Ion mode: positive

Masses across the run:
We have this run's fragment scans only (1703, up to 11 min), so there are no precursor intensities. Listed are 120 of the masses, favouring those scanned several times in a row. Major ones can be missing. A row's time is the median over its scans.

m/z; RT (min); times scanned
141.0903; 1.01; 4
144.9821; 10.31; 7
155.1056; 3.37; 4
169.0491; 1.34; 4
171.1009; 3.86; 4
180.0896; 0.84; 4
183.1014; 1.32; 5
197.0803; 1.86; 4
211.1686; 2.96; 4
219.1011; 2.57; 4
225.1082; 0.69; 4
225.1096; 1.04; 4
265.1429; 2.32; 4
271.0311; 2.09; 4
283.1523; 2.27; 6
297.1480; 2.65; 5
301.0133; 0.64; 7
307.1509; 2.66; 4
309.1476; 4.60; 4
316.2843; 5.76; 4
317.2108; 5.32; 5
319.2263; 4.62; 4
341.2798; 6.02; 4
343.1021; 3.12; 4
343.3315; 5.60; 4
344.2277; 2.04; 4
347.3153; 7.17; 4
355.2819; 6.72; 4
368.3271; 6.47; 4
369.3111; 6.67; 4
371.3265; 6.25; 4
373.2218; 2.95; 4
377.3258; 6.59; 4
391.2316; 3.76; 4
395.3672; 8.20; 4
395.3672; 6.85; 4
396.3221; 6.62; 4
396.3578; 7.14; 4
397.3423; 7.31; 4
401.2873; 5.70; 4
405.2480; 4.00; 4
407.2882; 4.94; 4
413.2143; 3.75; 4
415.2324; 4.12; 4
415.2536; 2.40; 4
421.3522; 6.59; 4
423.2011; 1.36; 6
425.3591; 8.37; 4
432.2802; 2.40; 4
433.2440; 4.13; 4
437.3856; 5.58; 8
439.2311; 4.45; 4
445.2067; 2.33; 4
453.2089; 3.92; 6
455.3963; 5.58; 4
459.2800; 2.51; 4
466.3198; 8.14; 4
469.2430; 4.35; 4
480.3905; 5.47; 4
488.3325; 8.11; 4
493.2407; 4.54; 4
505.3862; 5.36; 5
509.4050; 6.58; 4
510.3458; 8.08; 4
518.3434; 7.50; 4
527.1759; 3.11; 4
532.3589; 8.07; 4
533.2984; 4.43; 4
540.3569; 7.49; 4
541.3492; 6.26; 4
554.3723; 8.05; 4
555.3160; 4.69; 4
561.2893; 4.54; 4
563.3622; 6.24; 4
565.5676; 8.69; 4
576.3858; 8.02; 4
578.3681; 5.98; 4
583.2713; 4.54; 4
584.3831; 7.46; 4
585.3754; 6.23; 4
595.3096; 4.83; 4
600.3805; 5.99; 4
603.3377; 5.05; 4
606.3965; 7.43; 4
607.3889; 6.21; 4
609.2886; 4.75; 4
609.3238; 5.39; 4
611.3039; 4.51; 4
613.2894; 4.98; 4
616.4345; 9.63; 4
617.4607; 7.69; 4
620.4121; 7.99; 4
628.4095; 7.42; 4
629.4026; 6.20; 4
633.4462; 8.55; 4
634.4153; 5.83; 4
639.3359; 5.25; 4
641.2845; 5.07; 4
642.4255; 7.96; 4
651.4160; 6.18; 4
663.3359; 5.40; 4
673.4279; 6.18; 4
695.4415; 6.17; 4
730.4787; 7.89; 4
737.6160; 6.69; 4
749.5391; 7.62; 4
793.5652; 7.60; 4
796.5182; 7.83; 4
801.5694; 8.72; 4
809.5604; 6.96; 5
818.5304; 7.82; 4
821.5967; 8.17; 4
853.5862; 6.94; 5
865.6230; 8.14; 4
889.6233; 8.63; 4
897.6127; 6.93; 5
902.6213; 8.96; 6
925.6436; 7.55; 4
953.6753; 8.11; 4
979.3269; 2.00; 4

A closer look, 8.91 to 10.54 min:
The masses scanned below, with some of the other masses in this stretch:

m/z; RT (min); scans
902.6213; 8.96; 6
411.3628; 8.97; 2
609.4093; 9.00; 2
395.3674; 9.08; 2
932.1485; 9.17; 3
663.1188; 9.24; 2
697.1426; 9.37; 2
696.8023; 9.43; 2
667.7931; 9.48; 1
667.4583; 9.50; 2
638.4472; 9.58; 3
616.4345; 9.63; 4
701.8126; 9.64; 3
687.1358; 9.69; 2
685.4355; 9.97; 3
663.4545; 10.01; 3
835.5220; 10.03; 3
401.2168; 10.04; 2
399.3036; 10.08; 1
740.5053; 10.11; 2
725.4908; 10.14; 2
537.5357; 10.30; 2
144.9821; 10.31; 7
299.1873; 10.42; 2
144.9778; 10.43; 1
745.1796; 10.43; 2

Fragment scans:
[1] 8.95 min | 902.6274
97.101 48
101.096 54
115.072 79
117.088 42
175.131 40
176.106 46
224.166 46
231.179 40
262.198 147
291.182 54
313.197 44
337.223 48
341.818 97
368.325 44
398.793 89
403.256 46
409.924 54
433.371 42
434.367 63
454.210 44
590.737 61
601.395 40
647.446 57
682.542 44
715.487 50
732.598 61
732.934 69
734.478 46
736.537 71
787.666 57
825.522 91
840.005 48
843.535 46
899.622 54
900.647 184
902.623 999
Small ions: 101.096 C6H13O+, 97.101 C7H13+. No formula scored well. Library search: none.

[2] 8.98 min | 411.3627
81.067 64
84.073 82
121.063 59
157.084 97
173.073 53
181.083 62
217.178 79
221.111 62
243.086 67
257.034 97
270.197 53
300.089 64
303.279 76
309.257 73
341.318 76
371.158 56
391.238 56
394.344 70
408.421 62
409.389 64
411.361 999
Tentative composition C29H47O+. This scan alone may not settle the call.

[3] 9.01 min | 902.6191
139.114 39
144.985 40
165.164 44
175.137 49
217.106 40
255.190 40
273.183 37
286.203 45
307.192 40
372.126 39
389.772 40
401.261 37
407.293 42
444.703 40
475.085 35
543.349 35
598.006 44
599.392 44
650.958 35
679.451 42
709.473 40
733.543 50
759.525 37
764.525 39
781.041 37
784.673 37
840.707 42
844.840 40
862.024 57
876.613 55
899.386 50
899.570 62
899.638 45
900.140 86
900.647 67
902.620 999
Tentative composition C48H88NO14+.

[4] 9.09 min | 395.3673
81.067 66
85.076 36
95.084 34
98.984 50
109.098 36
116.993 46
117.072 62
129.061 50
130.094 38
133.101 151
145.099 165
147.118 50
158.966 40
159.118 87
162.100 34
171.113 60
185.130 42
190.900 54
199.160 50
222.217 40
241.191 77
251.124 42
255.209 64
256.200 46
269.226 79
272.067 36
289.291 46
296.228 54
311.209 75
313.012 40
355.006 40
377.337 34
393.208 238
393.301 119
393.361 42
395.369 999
Small ions: 133.101 C10H13+, 85.076 C4H9N2+. No formula scored well. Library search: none.

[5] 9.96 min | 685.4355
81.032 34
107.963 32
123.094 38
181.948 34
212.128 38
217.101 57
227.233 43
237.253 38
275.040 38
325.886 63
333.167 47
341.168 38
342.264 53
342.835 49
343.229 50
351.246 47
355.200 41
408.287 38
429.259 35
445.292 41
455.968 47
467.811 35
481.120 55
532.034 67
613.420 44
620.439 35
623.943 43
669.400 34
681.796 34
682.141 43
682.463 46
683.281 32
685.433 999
Ion formula C42H63NaO4P+; adduct and structure open. This ion alone may not settle the call.

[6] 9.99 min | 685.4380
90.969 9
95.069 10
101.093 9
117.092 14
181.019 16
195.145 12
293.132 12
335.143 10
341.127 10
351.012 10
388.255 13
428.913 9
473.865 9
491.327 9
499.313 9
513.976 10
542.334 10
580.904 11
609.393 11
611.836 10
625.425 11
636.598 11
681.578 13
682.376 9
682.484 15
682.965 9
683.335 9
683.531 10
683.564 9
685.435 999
Tentative composition C42H63NaO4P+. This ion alone may not settle the call.

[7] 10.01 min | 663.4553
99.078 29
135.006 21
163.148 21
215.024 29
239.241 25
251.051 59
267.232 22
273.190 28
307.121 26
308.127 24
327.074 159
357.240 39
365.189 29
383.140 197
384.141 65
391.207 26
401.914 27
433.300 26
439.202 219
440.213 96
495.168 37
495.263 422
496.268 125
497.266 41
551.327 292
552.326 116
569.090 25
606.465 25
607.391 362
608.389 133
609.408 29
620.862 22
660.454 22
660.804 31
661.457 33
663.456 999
Neutral losses: C4H8 to 607.391. Small ions: 163.148 C12H19+. No formula scored well. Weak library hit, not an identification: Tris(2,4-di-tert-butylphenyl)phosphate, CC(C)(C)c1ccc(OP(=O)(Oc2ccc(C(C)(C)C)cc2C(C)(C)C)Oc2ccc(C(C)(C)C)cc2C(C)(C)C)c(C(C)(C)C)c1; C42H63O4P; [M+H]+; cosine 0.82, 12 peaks.

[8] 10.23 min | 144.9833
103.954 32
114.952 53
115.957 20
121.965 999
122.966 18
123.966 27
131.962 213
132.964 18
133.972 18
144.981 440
Likely inorganic or metal-containing ion. (p = 0.80)

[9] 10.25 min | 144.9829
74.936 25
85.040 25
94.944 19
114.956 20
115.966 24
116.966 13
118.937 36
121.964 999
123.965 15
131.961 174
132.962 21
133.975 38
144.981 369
Likely inorganic or metal-containing ion. (p = 0.80)

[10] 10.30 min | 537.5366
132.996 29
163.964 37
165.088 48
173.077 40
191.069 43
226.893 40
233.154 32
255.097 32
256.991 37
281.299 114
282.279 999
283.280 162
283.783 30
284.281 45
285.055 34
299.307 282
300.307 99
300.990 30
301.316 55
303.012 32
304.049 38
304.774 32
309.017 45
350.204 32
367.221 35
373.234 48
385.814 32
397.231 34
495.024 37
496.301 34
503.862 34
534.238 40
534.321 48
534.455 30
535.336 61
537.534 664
Ion formula C34H69N2O2+; adduct and structure open. This scan alone may not settle the call.

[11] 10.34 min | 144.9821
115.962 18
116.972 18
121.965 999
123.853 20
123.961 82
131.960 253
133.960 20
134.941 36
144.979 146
Likely inorganic or metal-containing ion. (p = 0.80)

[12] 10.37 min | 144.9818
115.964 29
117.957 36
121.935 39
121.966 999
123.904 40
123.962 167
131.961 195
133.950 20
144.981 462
Likely inorganic or metal-containing ion. (p = 0.80)

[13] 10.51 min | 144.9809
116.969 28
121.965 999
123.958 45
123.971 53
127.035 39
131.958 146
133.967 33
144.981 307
Likely inorganic or metal-containing ion. (p = 0.80)

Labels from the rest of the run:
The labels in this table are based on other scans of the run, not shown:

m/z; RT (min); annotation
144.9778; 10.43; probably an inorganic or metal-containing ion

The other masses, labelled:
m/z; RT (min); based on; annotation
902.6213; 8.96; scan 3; tentatively C48H88NO14+
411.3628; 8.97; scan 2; tentatively C29H47O+
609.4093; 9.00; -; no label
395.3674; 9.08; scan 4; no label
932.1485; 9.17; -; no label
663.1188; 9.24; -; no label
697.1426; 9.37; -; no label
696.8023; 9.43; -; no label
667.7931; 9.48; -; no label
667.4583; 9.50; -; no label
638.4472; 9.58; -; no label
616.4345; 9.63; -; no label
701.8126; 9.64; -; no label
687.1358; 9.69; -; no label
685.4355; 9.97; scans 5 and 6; probably C42H63NaO4P+
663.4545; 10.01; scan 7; no label
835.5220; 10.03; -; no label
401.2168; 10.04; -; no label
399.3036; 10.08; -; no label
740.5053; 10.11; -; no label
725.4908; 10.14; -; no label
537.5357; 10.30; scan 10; probably C34H69N2O2+
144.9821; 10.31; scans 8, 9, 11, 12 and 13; probably an inorganic or metal-containing ion
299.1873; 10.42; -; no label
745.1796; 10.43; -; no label